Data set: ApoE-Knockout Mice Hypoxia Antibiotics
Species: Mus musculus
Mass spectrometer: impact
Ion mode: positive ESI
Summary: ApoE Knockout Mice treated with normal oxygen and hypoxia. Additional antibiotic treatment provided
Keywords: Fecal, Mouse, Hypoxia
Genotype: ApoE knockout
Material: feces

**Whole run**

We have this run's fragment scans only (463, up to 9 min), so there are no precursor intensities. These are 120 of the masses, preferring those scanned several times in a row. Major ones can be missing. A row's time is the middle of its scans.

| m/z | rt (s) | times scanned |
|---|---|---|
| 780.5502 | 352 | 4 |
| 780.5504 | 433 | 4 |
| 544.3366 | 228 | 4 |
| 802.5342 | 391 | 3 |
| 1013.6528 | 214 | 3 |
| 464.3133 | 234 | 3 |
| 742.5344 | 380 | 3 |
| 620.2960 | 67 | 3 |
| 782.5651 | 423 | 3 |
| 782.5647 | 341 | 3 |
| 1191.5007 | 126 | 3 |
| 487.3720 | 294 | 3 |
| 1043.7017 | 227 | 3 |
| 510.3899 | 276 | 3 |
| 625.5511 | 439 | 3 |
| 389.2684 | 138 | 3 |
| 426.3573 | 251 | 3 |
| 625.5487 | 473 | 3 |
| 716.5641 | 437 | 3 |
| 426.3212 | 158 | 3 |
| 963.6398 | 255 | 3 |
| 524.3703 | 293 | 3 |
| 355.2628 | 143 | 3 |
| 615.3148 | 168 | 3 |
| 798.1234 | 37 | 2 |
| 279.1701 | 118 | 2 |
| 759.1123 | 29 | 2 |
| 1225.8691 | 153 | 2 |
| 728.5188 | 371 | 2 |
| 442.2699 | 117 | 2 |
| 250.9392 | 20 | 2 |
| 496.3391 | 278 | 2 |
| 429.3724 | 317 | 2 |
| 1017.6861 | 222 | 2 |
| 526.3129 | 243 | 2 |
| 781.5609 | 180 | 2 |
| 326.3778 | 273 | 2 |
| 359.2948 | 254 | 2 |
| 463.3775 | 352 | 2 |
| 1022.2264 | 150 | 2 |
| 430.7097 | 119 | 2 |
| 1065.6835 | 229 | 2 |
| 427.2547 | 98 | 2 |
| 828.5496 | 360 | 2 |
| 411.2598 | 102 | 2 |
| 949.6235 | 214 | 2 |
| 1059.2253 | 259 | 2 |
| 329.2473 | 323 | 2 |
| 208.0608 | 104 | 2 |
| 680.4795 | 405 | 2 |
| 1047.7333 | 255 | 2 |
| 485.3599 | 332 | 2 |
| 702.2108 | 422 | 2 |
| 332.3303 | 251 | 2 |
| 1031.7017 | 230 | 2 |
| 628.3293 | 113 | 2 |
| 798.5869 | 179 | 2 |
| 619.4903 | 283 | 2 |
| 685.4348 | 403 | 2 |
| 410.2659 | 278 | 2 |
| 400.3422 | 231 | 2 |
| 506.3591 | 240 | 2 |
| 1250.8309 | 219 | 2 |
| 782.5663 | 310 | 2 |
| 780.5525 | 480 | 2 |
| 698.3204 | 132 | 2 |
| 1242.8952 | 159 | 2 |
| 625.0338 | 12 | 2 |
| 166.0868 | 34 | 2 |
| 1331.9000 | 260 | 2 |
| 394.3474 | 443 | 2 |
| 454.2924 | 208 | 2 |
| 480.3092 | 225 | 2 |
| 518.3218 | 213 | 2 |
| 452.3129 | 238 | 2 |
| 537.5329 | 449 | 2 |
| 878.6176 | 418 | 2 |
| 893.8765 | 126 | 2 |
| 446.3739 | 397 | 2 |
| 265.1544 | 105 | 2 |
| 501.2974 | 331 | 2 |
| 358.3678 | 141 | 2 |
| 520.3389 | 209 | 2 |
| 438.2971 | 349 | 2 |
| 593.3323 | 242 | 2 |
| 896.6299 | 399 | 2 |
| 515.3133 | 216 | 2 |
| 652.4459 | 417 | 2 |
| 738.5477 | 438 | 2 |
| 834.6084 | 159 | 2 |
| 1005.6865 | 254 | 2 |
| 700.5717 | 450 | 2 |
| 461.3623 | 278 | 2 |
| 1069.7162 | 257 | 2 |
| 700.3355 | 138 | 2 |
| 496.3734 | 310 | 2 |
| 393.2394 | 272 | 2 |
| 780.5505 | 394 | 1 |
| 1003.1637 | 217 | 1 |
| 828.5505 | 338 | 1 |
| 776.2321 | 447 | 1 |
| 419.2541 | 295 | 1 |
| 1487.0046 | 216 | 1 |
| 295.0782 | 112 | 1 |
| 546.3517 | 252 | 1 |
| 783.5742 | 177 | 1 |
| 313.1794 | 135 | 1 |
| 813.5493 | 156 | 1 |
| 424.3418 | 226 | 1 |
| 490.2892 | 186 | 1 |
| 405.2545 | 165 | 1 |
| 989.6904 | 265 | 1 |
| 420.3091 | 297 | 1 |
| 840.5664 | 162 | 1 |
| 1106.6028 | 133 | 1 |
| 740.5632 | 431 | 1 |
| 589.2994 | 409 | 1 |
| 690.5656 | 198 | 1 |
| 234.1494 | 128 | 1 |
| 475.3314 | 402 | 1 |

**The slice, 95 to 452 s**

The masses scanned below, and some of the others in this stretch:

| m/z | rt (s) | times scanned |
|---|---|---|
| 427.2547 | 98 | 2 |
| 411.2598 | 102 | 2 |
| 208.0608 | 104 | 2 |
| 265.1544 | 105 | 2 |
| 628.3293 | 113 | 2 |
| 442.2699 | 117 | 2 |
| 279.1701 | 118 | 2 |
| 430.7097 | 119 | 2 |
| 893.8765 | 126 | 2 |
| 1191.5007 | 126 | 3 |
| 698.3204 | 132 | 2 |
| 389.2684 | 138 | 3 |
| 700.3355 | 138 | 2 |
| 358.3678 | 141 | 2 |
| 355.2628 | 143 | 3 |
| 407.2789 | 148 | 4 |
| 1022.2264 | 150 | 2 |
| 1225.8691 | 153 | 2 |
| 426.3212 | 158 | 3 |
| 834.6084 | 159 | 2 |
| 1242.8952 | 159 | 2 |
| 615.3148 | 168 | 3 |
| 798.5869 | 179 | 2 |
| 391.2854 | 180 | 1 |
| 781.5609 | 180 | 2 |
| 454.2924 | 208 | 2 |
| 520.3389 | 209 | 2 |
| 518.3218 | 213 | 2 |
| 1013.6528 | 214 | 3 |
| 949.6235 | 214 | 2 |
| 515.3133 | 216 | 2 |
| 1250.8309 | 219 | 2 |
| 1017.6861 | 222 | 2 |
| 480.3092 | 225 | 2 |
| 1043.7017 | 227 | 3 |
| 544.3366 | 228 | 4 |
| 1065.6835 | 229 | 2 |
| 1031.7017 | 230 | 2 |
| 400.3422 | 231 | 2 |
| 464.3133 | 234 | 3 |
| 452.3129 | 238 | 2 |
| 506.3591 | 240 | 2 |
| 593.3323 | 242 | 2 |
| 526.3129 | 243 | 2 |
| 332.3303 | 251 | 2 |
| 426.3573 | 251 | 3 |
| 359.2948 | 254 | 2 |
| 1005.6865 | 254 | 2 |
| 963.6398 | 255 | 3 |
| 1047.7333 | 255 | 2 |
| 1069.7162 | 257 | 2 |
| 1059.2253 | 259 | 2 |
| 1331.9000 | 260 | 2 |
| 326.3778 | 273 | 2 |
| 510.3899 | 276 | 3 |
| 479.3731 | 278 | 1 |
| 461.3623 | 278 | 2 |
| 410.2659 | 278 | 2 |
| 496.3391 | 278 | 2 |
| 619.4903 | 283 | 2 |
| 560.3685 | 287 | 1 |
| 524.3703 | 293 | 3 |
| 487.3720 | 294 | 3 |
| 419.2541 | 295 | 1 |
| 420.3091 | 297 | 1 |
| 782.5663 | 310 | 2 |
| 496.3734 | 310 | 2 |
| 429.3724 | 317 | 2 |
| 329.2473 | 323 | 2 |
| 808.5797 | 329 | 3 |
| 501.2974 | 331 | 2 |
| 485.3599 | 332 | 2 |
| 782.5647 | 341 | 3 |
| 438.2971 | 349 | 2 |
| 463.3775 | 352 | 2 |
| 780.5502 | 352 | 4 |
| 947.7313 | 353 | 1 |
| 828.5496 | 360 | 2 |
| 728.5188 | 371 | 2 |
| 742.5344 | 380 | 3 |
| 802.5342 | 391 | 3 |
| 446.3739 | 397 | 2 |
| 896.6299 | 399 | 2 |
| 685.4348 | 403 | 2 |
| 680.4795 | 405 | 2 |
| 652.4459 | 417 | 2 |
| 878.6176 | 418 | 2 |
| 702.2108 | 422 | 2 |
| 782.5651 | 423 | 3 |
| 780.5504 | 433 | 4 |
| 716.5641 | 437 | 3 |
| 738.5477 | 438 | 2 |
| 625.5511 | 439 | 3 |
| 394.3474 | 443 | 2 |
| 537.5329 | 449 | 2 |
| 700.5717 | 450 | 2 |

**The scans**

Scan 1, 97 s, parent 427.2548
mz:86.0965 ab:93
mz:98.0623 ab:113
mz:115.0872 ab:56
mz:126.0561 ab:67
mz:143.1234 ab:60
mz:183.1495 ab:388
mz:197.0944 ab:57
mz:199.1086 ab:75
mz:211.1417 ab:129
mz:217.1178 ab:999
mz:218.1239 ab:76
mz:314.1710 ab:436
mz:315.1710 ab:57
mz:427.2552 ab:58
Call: Assigned product ions: 314.1710 C14H24N3O5+, 217.1178 C9H17N2O4+. C20H35N4O6+; most likely C20H34N4O6 as [M+H]+. No structure assigned. Likely class: Polypeptides.
Ranked candidates for C20H34N4O6 [M+H]+: 0.12 CC(C)CC(N)C(=O)N1CCCC1C(=O)N1CCCC1C(=O)NC(C(=O)O)C(C)O (in silico); 0.08 CCC(C)C(N)C(=O)N1CCCC1C(=O)N1CCCC1C(=O)NC(C(=O)O)C(C)O (in silico); 0.80 something else

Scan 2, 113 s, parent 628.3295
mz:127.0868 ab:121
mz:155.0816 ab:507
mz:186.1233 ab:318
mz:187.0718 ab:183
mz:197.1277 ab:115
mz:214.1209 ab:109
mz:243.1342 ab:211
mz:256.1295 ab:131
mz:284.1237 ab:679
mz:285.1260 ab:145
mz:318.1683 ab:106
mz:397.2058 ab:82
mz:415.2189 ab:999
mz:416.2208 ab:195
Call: Assigned ions: 415.2189 C18H31N4O7+, 284.1237 C12H18N3O5+, 186.1233 C8H16N3O2+, 155.0816 C7H11N2O2+. C27H46N7O10+; most likely C27H45N7O10 as [M+H]+. No structure assigned.
Ranked candidates for C27H45N7O10 [M+H]+: 0.08 CCC(C)C(NC(=O)C(CCC(=O)O)NC(=O)CNC(=O)C1CCCN1C(=O)C(NC(=O)C(N)CC(N)=O)C(C)C)C(=O)O (in silico); 0.03 CC(C)CC(NC(=O)C(CCC(=O)O)NC(=O)CNC(=O)C1CCCN1C(=O)C(NC(=O)C(N)CC(N)=O)C(C)C)C(=O)O (in silico); 0.89 something else

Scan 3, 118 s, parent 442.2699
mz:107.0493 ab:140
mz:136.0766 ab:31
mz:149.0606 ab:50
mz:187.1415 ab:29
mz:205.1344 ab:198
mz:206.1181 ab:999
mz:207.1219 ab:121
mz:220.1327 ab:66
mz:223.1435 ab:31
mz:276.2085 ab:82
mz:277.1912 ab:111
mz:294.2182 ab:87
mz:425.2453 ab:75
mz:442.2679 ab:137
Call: Assigned ions: 277.1912 C16H25N2O2+, 206.1181 C12H16NO2+, 205.1344 C12H17N2O+, 107.0493 C7H7O+. C25H36N3O4+; most likely C25H35N3O4 as [M+H]+. No structure assigned. Likely class: Phenols.
Ranked candidates for C25H35N3O4 [M+H]+: 0.11 NCCCCN(CCCNC(=O)CCc1ccc(O)cc1)C(=O)CCc1ccc(O)cc1 (in silico); 0.05 O=C(CCc1ccc(O)cc1)NCCCCNCCCNC(=O)CCc1ccc(O)cc1 (in silico); 0.84 something else

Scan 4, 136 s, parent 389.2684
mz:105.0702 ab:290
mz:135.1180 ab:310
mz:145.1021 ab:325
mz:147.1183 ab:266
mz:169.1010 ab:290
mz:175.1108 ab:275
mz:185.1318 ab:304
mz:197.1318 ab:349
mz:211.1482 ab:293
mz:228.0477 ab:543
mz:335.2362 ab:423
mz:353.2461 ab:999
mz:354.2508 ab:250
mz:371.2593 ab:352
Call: Assigned product ions: 371.2593 C24H35O3+, 353.2461 C24H33O2+, 335.2362 C24H31O+, 197.1318 C15H17+, 185.1318 C14H17+, 145.1021 C11H13+. The ion is C24H37O4+. Likely class: Steroids and steroid derivatives.
Ranked candidates: 0.09 3,12-Diketocholanic acid, CC(CCC(=O)O)C1CCC2C3CCC4CC(=O)CCC4(C)C3CC(=O)C12C as [M+H]+; 0.05 3,7-Diketocholanic acid, CC(CCC(=O)O)C1CCC2C3C(=O)CC4CC(=O)CCC4(C)C3CCC12C as [M+H]+; 0.04 7-Ketodeoxycholic acid, CC(CCC(=O)O)C1CCC2C3C(=O)CC4CC(O)CCC4(C)C3CC(O)C12C as [M+H-H2O]+; 0.82 something else

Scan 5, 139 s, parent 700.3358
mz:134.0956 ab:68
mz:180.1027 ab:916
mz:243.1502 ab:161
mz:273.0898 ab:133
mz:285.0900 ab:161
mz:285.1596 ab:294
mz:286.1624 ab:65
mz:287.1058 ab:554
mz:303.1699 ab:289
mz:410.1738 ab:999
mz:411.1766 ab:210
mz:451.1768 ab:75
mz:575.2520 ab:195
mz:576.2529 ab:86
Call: Peaks explained: 575.2520 C28H39N4O7S+, 410.1738 C19H28N3O5S+, 303.1699 C17H23N2O3+, 180.1027 C10H14NO2+. C35H50N5O8S+; most likely C35H49N5O8S as [M+H]+. No structure assigned. Likely class: Tetrapyrroles and derivatives.
Ranked candidates for C35H49N5O8S [M+H]+: 0.06 CCC1=C(C)C(Cc2[nH]c(Cc3[nH]c(CC4NC(=O)C(C)=C4CC)c(C)c3CCC(=O)O)c(CCC(=O)NCCS(=O)(=O)O)c2C)NC1=O (in silico); 0.05 CCC1=C(C)C(Cc2[nH]c(Cc3[nH]c(CC4NC(=O)C(C)=C4CC)c(C)c3CCC(=O)NCCS(=O)(=O)O)c(CCC(=O)O)c2C)NC1=O (in silico); 0.89 something else

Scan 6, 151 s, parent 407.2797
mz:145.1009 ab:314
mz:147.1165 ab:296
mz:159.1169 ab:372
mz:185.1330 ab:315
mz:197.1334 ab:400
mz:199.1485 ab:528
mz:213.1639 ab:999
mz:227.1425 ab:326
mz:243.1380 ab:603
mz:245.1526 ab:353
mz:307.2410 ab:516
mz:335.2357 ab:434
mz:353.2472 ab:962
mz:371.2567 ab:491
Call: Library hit: 3-alpha-7-beta-12-keto; C24H38O5; [M+H]+; CC(CCC(=O)O)C1CCC2C3C(O)CC4CC(O)CCC4(C)C3CC(=O)C12C. Compound class: Lipids and lipid-like molecules / Steroids and steroid derivatives.

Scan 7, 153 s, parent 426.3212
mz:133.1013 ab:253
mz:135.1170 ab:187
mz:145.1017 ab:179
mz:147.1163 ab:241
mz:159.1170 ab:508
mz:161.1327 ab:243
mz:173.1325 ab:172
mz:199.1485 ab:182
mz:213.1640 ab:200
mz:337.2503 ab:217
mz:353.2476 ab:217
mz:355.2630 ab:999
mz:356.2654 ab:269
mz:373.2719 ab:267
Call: Formula C24H40O5, ion [M+NH4]+. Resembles cholic acid (CC(CCC(=O)O)C1CCC2C3C(O)CC4CC(O)CCC4(C)C3CC(O)C12C) but not peak for peak; possibly an isomer. Class: Lipids and lipid-like molecules / Steroids and steroid derivatives.

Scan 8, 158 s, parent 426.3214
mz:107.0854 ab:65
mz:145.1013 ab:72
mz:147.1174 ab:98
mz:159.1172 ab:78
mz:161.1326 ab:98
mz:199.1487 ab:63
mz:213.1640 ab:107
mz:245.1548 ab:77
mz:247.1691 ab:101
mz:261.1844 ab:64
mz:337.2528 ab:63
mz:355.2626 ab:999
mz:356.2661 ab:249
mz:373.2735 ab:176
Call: Fragment formulas: 373.2735 C24H37O3+, 355.2626 C24H35O2+, 213.1640 C16H21+, 161.1326 C12H17+. [M+NH4]+ of C24H40O5. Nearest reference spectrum cholic acid, CC(CCC(=O)O)C1CCC2C3C(O)CC4CC(O)CCC4(C)C3CC(O)C12C; the fit is partial, so an isomer is as likely. (Steroids and steroid derivatives)

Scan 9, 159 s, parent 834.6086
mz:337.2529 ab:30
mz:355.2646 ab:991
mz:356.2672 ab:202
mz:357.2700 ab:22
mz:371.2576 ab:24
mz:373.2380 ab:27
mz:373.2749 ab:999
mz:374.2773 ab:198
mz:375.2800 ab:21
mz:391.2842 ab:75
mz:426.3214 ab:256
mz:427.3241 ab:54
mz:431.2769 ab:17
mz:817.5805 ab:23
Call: Comes out with scan 7, and together they fit one molecule, C24H40O5, as [M+NH4]+ there and [2M+NH4]+ here. So this ion is probably C48H84NO10+.

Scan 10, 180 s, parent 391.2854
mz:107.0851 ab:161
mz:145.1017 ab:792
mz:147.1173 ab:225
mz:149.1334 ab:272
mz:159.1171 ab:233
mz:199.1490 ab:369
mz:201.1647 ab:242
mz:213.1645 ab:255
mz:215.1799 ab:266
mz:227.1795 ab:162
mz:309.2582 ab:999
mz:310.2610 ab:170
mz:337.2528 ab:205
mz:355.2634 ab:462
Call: Fragment formulas: 355.2634 C24H35O2+, 309.2582 C23H33+, 215.1799 C16H23+, 199.1490 C15H19+, 149.1334 C11H17+, 145.1017 C11H13+. 12-Ketolithocholic acid, C24H38O4, [M+H]+, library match (level 2). SMILES CC(CCC(=O)O)C1CCC2C3CCC4CC(O)CCC4(C)C3CC(=O)C12C. Compound class: Lipids and lipid-like molecules / Steroids and steroid derivatives.

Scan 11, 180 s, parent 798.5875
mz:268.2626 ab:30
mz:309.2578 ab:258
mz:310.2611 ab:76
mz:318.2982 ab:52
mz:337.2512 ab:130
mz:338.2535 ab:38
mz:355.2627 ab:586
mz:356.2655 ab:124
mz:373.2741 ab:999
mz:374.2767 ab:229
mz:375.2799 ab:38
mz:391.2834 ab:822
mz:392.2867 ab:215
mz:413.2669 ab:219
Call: Appears at about the same time as scan 10, and together they fit one molecule, C24H38O4, as [M+H]+ there and [2M+NH4]+ here. That would make the ion C48H80NO8+.

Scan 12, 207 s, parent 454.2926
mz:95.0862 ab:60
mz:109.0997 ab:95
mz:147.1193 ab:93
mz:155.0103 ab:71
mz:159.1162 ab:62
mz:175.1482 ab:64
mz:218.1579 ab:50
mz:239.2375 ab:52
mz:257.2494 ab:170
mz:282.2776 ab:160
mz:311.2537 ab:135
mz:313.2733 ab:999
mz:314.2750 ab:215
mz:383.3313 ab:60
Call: Fragment formulas: 313.2733 C19H37O3+, 175.1482 C13H19+, 159.1162 C12H15+, 155.0103 C3H8O5P+. LPE 16:0, C21H44NO7P, [M+H]+; lysophosphatidylethanolamine by its class-specific fragments.

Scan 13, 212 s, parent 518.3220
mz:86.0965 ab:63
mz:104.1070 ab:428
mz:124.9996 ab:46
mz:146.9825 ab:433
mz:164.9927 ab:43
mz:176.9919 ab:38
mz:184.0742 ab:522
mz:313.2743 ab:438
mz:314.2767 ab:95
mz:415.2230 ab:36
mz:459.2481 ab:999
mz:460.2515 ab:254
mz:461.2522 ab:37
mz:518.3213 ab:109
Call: Assigned ions: 459.2481 C21H41NaO7P+, 313.2743 C19H37O3+. Tentative: LPC 16:0 (C24H50NO7P, [M+Na]+). (lysophosphatidylcholine)

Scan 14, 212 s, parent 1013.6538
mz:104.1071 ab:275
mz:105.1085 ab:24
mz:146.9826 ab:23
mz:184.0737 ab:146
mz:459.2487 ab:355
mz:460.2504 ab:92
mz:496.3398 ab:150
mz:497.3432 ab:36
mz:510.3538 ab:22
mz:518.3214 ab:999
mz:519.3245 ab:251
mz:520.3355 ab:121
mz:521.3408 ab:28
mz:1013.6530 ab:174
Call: Comes out with scan 13, and together they fit one molecule, C24H50NO7P, as [M+Na]+ there and [2M+Na]+ here. So this ion is probably C48H100N2NaO14P2+.

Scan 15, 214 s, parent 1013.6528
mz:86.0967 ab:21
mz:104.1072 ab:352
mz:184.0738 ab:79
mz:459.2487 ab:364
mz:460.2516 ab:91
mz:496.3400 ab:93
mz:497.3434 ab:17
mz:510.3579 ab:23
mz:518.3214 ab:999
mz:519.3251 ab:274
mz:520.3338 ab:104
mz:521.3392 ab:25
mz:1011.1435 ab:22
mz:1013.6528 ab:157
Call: Comes out with scan 13, and together they fit one molecule, C24H50NO7P, as [M+Na]+ there and [2M+Na]+ here. The ion is then C48H100N2NaO14P2+.

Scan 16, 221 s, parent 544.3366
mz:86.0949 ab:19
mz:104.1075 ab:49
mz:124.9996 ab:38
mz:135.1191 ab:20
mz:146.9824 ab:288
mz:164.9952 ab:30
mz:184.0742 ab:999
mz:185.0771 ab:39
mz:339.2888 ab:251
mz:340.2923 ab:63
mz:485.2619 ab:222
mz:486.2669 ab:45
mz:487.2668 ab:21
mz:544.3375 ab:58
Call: Fragment formulas: 485.2619 C23H43NaO7P+, 146.9824 C2H5NaO4P+. The ion is C26H52NNaO7P+. Likely class: Glycerophospholipids.

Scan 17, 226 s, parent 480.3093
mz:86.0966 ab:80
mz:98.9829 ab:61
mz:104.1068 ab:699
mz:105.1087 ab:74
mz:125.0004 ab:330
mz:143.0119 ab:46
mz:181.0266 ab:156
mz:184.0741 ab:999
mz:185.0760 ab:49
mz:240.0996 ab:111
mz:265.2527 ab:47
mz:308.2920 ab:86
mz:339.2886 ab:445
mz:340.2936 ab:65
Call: Assigned product ions: 184.0741 C5H15NO4P+, 104.1068 C5H14NO+. The ion is C23H47NO7P+. Likely class: Glycerophospholipids.

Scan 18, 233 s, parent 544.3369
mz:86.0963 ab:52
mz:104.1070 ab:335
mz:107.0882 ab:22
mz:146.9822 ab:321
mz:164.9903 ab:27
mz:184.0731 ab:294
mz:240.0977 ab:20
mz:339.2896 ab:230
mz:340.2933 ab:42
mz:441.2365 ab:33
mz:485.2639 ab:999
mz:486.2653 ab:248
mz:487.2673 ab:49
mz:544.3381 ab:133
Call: The ion is C26H52NNaO7P+. Likely class: Glycerophospholipids.

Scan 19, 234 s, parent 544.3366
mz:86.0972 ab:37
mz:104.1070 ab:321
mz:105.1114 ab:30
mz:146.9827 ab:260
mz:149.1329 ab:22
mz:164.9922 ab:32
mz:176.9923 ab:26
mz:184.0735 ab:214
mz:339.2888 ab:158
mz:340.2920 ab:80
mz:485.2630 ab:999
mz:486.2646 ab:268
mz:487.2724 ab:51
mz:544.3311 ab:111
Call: Assigned product ions: 485.2630 C23H43NaO7P+, 146.9827 C2H5NaO4P+, 104.1070 C5H14NO+. C26H52NNaO7P+; most likely C26H52NO7P as [M+Na]+. No structure assigned. Likely class: Glycerophospholipids.

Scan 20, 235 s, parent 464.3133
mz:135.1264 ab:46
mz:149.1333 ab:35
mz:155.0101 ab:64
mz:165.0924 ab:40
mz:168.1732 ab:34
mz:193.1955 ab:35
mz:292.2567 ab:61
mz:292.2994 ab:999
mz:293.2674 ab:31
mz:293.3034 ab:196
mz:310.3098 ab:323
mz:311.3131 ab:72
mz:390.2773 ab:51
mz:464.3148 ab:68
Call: Assigned ions: 310.3098 C20H40NO+, 292.2994 C20H38N+, 155.0101 C3H8O5P+. C23H47NO6P+; most likely C23H46NO6P as [M+H]+. No structure assigned. Likely class: Glycerophospholipids.
Ranked candidates for C23H46NO6P [M+H]+: 0.14 CCCCCC=CCC=CCCCCCCCCNCCOP(=O)(O)OCC(O)CO (in silico); 0.86 something else

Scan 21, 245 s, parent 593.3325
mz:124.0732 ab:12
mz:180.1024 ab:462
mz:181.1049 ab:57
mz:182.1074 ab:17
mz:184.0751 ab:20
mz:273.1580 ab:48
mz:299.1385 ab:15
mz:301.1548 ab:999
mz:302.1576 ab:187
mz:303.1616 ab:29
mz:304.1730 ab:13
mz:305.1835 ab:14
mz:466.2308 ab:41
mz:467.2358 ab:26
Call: Assigned ions: 301.1548 C17H21N2O3+, 180.1024 C10H14NO2+. C33H45N4O6+; most likely C33H44N4O6 as [M+H]+. No structure assigned. Likely class: Tetrapyrroles and derivatives.
Ranked candidates for C33H44N4O6 [M+H]+: 0.45 Urobilinogen, CCC1=C(C)C(Cc2[nH]c(Cc3[nH]c(CC4NC(=O)C(C)=C4CC)c(C)c3CCC(=O)O)c(CCC(=O)O)c2C)NC1=O; 0.55 something else

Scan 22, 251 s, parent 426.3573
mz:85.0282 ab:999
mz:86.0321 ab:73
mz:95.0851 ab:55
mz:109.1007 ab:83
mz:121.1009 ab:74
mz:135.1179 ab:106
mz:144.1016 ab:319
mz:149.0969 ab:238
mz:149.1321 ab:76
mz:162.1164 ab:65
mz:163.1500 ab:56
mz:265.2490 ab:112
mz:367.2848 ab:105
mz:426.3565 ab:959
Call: Assigned product ions: 367.2848 C22H39O4+, 149.0969 C10H13O+, 144.1016 C7H14NO2+, 135.1179 C10H15+, 109.1007 C8H13+, 85.0282 C4H5O2+. Lipid: CAR 18:1 (C25H47NO4, [M+H]+). Double-bond position and branching are not determined.

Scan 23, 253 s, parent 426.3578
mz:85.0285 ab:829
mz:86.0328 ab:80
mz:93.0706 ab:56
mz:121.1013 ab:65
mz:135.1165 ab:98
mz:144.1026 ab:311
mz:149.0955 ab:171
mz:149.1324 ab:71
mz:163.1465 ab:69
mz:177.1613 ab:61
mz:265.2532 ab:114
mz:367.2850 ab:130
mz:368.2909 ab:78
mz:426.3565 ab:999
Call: Fragments: 367.2850 C22H39O4+, 265.2532 C18H33O+, 149.0955 C10H13O+, 144.1026 C7H14NO2+, 135.1165 C10H15+, 85.0285 C4H5O2+. Level 3: CAR 18:1 | C25H47NO4 | [M+H]+.

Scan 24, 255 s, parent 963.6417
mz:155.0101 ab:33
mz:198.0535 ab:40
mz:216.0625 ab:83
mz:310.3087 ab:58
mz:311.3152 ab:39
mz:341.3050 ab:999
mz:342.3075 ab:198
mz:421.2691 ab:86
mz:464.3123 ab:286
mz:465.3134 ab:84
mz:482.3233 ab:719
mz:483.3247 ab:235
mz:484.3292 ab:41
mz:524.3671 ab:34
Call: Assigned ions: 482.3233 C23H49NO7P+, 464.3123 C23H47NO6P+, 421.2691 C23H37N2O5+, 341.3050 C21H41O3+. The ion is C46H97N2O14P2+. Likely class: Glycerophospholipids.

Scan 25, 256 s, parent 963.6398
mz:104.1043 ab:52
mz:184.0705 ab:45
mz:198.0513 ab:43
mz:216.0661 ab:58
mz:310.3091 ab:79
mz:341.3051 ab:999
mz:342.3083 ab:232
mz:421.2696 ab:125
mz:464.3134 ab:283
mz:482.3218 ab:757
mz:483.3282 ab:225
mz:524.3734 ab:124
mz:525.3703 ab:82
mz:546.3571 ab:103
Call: Assigned product ions: 464.3134 C23H47NO6P+, 341.3051 C21H41O3+, 310.3091 C20H40NO+, 216.0661 C12H10NO3+. The ion is C46H97N2O14P2+. Likely class: Glycerophospholipids.

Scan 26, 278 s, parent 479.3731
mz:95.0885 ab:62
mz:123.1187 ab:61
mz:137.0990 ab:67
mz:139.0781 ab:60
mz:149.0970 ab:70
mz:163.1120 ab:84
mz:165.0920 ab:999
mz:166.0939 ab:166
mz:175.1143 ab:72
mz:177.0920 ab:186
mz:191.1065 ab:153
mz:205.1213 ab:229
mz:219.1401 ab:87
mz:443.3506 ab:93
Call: C29H51O5+; most likely C29H50O5 as [M+H]+. No structure assigned. A better scan would help confirm this.
Ranked candidates for C29H50O5 [M+H]+: 0.17 Cc1c(C)c2c(c(C)c1O)CCC(C)(CCCC(C)CCCC(C)(O)CCC(O)C(C)(C)O)O2; 0.07 Cc1c(C)c2c(c(C)c1O)CCC(C)(CCCC(CO)CCCC(CO)CCCC(C)CO)O2; 0.05 CCC(O)C(O)CCC(C)(O)CCCC(C)CCCC1(C)CCc2c(C)c(O)c(C)c(C)c2O1; 0.71 something else

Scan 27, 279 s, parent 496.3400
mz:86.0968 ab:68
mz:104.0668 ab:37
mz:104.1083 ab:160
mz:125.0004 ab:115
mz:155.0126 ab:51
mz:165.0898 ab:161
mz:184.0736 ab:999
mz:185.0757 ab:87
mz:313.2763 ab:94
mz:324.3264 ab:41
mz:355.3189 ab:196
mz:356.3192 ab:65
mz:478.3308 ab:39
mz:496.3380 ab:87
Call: Fragment formulas: 324.3264 C21H42NO+, 184.0736 C5H15NO4P+, 125.0004 C2H6O4P+, 86.0968 C5H12N+. The ion is C24H51NO7P+. Likely class: Glycerophospholipids.

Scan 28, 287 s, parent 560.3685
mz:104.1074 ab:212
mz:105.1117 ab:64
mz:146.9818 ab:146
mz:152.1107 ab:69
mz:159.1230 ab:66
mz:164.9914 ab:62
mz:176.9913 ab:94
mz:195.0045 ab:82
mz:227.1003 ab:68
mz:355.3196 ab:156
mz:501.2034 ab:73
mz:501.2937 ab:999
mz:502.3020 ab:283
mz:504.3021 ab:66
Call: Fragment formulas: 501.2937 C24H47NaO7P+, 355.3196 C22H43O3+, 104.1074 C5H14NO+. A weak lead: LPC 19:0, C27H56NO7P, [M+Na]+.

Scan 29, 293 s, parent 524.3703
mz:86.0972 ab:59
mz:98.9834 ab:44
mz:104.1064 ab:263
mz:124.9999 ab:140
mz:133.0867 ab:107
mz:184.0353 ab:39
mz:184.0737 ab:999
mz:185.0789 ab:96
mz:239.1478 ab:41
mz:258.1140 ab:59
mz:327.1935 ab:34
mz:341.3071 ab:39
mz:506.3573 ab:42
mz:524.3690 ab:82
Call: Peaks explained: 184.0737 C5H15NO4P+, 104.1064 C5H14NO+. Lipid: LPC 18:0 (C26H54NO7P, [M+H]+).

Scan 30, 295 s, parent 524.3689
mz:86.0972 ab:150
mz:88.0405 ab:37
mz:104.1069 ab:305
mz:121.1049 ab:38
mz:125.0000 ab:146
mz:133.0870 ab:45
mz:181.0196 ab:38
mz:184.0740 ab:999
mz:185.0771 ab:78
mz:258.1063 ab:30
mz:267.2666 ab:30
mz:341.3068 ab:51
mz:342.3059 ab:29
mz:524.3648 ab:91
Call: Assigned ions: 184.0740 C5H15NO4P+, 125.0000 C2H6O4P+, 104.1069 C5H14NO+, 86.0972 C5H12N+. [M+H]+ of LPC 18:0, C26H54NO7P (rule-based lipid annotation).

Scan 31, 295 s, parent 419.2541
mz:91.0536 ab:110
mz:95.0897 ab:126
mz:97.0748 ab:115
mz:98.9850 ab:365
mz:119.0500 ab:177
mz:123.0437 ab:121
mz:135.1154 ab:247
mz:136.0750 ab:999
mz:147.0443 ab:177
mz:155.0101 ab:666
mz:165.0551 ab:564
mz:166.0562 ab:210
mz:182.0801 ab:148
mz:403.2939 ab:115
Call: Assigned product ions: 165.0551 C9H9O3+, 147.0443 C9H7O2+, 136.0750 C8H10NO+, 119.0500 C8H7O+. Tentative composition C23H35N2O5+. Likely class: Carboxylic acids and derivatives.

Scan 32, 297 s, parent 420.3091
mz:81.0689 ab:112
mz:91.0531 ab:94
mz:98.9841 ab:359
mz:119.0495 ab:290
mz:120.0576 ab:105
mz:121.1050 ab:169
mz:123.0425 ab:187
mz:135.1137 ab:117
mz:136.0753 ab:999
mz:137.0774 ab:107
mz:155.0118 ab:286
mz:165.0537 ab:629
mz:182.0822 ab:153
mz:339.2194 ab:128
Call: Assigned ions: 182.0822 C9H12NO3+, 136.0753 C8H10NO+, 119.0495 C8H7O+. Likely Tyr-C16:0, CCCCCCCCCCCCCCCC(=O)NC(Cc1ccc(O)cc1)C(=O)O or a close isomer (C25H41NO4, [M+H]+).

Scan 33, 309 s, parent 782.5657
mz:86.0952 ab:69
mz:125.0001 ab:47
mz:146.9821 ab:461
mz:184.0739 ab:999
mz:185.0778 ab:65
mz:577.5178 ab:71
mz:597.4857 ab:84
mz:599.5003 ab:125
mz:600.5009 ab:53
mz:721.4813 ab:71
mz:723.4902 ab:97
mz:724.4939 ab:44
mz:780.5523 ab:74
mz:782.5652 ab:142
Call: Fragments: 723.4902 C39H73NaO8P+, 599.5003 C37H68NaO4+, 146.9821 C2H5NaO4P+. Tentative composition C42H82NNaO8P+.

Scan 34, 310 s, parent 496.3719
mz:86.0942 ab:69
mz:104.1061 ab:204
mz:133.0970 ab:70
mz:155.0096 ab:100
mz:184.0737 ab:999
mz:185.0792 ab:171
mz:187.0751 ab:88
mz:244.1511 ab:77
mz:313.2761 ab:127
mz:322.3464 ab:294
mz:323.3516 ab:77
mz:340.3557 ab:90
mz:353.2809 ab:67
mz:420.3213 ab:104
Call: Fragments with one fitting formula: 133.0970 C5H13N2O2+.

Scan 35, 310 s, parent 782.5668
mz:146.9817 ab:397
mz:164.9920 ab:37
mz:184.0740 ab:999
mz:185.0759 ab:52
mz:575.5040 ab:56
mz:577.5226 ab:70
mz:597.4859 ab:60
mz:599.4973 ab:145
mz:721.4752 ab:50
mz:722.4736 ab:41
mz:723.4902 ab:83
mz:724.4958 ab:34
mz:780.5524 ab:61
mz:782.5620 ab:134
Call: Peaks explained: 723.4902 C39H73NaO8P+, 146.9817 C2H5NaO4P+. The ion is C42H82NNaO8P+. Likely class: Glycerophospholipids.

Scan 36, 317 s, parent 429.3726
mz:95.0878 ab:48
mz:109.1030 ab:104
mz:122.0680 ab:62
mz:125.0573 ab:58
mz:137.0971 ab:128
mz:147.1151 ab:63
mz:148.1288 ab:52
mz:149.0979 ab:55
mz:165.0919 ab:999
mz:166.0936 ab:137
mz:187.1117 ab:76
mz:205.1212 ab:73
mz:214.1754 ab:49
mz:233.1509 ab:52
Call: Assigned product ions: 187.1117 C13H15O+, 165.0919 C10H13O2+, 137.0971 C9H13O+. Tentative composition C29H49O2+.

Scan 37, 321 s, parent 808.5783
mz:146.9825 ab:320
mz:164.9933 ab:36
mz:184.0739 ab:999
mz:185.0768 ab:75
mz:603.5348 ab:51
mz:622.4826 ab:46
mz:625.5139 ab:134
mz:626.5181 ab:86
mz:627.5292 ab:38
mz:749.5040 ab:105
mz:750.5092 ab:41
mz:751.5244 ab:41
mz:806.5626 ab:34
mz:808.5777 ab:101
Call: Mass differences fit C3H9N to 749.5040. Tentative composition C44H84NNaO8P+. Likely class: Glycerophospholipids. A better scan would help confirm this.

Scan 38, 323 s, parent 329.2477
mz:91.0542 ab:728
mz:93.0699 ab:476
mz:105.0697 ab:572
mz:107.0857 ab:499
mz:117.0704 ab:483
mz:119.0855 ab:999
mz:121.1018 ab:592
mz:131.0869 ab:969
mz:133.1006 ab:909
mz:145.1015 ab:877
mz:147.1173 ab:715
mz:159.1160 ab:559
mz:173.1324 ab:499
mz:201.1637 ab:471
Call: Fragment formulas: 145.1015 C11H13+, 133.1006 C10H13+, 119.0855 C9H11+, 91.0542 C7H7+. The ion is C22H33O2+. Likely class: Fatty Acyls.

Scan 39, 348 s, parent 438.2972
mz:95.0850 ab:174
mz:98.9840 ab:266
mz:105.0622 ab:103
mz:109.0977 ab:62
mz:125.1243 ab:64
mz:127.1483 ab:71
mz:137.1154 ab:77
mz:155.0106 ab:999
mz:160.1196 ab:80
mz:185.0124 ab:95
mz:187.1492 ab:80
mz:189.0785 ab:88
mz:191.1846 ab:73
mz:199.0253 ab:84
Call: The ion is C21H45NO6P+.

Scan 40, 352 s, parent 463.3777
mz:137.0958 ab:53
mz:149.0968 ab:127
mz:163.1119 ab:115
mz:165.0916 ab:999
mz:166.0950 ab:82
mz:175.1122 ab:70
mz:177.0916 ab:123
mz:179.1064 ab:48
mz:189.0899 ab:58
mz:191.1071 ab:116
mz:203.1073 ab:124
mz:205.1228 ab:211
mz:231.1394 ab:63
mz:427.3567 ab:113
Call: Peaks explained: 205.1228 C13H17O2+, 165.0916 C10H13O2+, 149.0968 C10H13O+. C29H51O4+; most likely C29H50O4 as [M+H]+. No structure assigned. Likely class: Prenol lipids.
Ranked candidates for C29H50O4 [M+H]+: 0.22 Cc1c(C)c2c(c(C)c1O)CCC(C)(CCCC(C)CCCC(C)(O)CCCC(C)(C)O)O2; 0.05 Cc1c(C)c2c(c(C)c1O)CCC(C)(CCCC(C)CC(O)CC(C)CCCC(C)(C)O)O2; 0.04 CC1=C(C)C(=O)C(CCC(C)(O)CCCC(C)CCCC(C)CCCC(C)CO)=C(C)C1=O; 0.69 something else

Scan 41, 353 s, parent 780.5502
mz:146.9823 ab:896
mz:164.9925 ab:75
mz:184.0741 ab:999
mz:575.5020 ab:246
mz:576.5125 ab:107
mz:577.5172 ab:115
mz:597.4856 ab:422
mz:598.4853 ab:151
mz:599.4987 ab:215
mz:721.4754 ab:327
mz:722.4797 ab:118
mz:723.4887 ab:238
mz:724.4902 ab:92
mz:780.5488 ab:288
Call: Fragment formulas: 721.4754 C39H71NaO8P+, 164.9925 C2H7NaO5P+, 146.9823 C2H5NaO4P+. The ion is C42H80NNaO8P+. Likely class: Glycerophospholipids.

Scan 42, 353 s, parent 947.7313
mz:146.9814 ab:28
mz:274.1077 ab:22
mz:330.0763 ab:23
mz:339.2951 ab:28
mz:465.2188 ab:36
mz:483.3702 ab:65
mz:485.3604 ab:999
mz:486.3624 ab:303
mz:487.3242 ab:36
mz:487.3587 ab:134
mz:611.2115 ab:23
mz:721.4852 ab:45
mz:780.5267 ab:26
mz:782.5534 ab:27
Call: Appears at about the same time as scan 40, and together they fit one molecule, C29H50O4, as [M+H]+ there and [2M+Na]+ here. So this ion is probably C58H100NaO8+.

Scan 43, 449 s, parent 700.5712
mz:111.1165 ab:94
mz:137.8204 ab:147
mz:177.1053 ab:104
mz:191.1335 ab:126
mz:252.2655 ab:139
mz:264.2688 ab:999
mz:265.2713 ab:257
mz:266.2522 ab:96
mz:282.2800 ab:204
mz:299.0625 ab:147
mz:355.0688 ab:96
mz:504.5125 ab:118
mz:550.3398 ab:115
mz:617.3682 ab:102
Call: Peaks explained: 504.5125 C34H66NO+, 282.2800 C18H36NO+, 264.2688 C18H34N+, 111.1165 C8H15+. Fragments are those of a hexosylceramide. Mass fits HexCer 18:1;O2/16:0, C40H77NO8, as [M+H]+. Double-bond positions are not determined.

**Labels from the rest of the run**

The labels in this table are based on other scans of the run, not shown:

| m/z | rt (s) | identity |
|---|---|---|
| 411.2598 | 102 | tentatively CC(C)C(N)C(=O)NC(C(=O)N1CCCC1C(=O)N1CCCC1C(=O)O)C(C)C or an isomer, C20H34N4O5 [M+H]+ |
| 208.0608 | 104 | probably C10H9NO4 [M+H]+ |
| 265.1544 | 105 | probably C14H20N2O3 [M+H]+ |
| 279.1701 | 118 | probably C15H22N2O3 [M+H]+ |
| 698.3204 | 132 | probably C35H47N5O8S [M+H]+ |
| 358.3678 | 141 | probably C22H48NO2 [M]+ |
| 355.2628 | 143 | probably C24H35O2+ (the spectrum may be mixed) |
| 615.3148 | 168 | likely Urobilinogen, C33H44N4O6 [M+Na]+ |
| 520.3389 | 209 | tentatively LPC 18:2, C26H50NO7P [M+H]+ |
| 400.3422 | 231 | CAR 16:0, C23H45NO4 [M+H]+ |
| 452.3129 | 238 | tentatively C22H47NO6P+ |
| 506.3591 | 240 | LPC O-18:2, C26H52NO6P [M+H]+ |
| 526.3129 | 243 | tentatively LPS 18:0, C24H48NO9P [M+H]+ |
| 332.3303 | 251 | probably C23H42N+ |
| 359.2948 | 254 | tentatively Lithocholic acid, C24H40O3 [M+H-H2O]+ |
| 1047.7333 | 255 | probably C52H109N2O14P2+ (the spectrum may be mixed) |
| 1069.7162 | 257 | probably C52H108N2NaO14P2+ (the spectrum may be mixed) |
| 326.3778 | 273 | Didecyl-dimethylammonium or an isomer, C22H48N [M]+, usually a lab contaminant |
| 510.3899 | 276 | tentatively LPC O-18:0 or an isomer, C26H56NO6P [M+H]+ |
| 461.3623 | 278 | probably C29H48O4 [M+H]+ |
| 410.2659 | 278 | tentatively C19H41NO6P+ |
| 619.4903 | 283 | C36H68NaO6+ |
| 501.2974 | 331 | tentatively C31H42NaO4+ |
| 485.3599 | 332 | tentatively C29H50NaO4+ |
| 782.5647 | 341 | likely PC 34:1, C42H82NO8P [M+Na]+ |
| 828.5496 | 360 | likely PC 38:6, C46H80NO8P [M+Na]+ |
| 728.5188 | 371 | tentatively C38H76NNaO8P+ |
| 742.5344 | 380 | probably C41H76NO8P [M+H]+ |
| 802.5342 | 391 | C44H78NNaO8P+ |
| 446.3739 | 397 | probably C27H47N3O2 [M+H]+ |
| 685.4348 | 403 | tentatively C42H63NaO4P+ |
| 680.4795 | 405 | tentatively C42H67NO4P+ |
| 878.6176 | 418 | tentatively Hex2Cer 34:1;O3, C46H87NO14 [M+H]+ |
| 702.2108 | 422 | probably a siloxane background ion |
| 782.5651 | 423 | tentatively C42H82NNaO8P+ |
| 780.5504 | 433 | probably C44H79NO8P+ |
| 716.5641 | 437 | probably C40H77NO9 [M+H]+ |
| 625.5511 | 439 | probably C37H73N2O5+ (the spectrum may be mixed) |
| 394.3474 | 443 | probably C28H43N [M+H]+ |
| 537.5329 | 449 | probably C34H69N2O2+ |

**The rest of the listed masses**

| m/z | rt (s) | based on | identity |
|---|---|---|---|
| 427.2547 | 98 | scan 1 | probably C20H34N4O6 [M+H]+ |
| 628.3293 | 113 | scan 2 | probably C27H45N7O10 [M+H]+ |
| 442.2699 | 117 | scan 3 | probably C25H35N3O4 [M+H]+ |
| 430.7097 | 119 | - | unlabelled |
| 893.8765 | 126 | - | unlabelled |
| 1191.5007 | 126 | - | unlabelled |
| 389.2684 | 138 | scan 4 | C24H37O4+ |
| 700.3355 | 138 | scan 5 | probably C35H49N5O8S [M+H]+ |
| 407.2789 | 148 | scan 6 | putatively 3-alpha-7-beta-12-keto, C24H38O5 [M+H]+ |
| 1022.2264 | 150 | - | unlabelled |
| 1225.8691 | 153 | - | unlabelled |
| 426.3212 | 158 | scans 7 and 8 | tentatively cholic acid or an isomer, C24H40O5 [M+NH4]+ |
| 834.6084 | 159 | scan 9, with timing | probably [2M+NH4]+ of the molecule that gives 426.3212 (tentatively cholic acid or an isomer) |
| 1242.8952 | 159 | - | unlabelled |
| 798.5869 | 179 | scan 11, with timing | probably [2M+NH4]+ of the molecule that gives 391.2854 (putatively 12-Ketolithocholic acid) |
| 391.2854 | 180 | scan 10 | putatively 12-Ketolithocholic acid, C24H38O4 [M+H]+ |
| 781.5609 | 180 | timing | probably [2M+H]+ of the molecule that gives 391.2854 (putatively 12-Ketolithocholic acid) |
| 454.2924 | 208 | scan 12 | LPE 16:0, C21H44NO7P [M+H]+ |
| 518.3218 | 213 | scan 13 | tentatively LPC 16:0 or an isomer, C24H50NO7P [M+Na]+ |
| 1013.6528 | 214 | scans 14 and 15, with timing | probably [2M+Na]+ of the molecule that gives 518.3218 (tentatively LPC 16:0 or an isomer) |
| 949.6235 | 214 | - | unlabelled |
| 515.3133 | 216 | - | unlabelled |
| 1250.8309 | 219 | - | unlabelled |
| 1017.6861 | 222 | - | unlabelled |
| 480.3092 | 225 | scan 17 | C23H47NO7P+ |
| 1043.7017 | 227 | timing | probably [2M+H]+ of the molecule that gives 544.3366 (C26H52NO7P) |
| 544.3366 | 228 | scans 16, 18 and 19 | probably C26H52NO7P [M+Na]+ |
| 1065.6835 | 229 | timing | probably [2M+Na]+ of the molecule that gives 544.3366 (C26H52NO7P) |
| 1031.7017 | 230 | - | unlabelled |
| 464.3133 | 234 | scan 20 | probably C23H46NO6P [M+H]+ |
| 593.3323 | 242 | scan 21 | probably C33H44N4O6 [M+H]+ |
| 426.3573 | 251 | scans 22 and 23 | CAR 18:1, C25H47NO4 [M+H]+ |
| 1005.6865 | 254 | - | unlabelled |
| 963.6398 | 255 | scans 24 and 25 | C46H97N2O14P2+ |
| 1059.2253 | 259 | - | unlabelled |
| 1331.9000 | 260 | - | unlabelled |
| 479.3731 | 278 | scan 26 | probably C29H50O5 [M+H]+ |
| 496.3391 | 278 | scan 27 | C24H51NO7P+ |
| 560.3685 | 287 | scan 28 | tentatively LPC 19:0, C27H56NO7P [M+Na]+ |
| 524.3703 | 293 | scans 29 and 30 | LPC 18:0, C26H54NO7P [M+H]+ |
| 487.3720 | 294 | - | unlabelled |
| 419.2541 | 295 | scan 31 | tentatively C23H35N2O5+ |
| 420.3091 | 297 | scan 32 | likely Tyr-C16:0 or an isomer, C25H41NO4 [M+H]+ |
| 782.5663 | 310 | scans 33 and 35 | tentatively C42H82NNaO8P+ |
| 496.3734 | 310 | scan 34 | unlabelled |
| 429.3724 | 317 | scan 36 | tentatively C29H49O2+ |
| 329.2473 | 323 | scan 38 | C22H33O2+ |
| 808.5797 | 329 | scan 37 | tentatively C44H84NNaO8P+ |
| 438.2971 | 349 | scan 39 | C21H45NO6P+ |
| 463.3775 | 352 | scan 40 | probably C29H50O4 [M+H]+ |
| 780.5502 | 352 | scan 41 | C42H80NNaO8P+ |
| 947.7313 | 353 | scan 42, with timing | probably [2M+Na]+ of the molecule that gives 463.3775 (C29H50O4) |
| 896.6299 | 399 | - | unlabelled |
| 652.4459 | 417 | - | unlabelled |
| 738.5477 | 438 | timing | probably [M+Na]+ of the molecule that gives 716.5641 (C40H77NO9) |
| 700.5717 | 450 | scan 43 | HexCer 18:1;O2/16:0, C40H77NO8 [M+H]+ |

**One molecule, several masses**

- At 158 s, 2 masses probably come from one molecule, tentatively cholic acid or an isomer (C24H40O5): 426.3212 [M+NH4]+ and 834.6084 [2M+NH4]+.
- At 180 s, 3 masses probably come from one molecule, putatively 12-Ketolithocholic acid (C24H38O4): 391.2854 [M+H]+, 781.5609 [2M+H]+ and 798.5869 [2M+NH4]+.
- At 213 s, 2 masses probably come from one molecule, tentatively LPC 16:0 or an isomer (C24H50NO7P): 518.3218 [M+Na]+ and 1013.6528 [2M+Na]+.
- At 228 s, 3 masses probably come from one molecule, C26H52NO7P: 544.3366 [M+Na]+, 1043.7017 [2M+H]+ and 1065.6835 [2M+Na]+.
- At 352 s, 2 masses probably come from one molecule, C29H50O4: 463.3775 [M+H]+ and 947.7313 [2M+Na]+.
- At 437 s, 2 masses probably come from one molecule, C40H77NO9: 716.5641 [M+H]+ and 738.5477 [M+Na]+.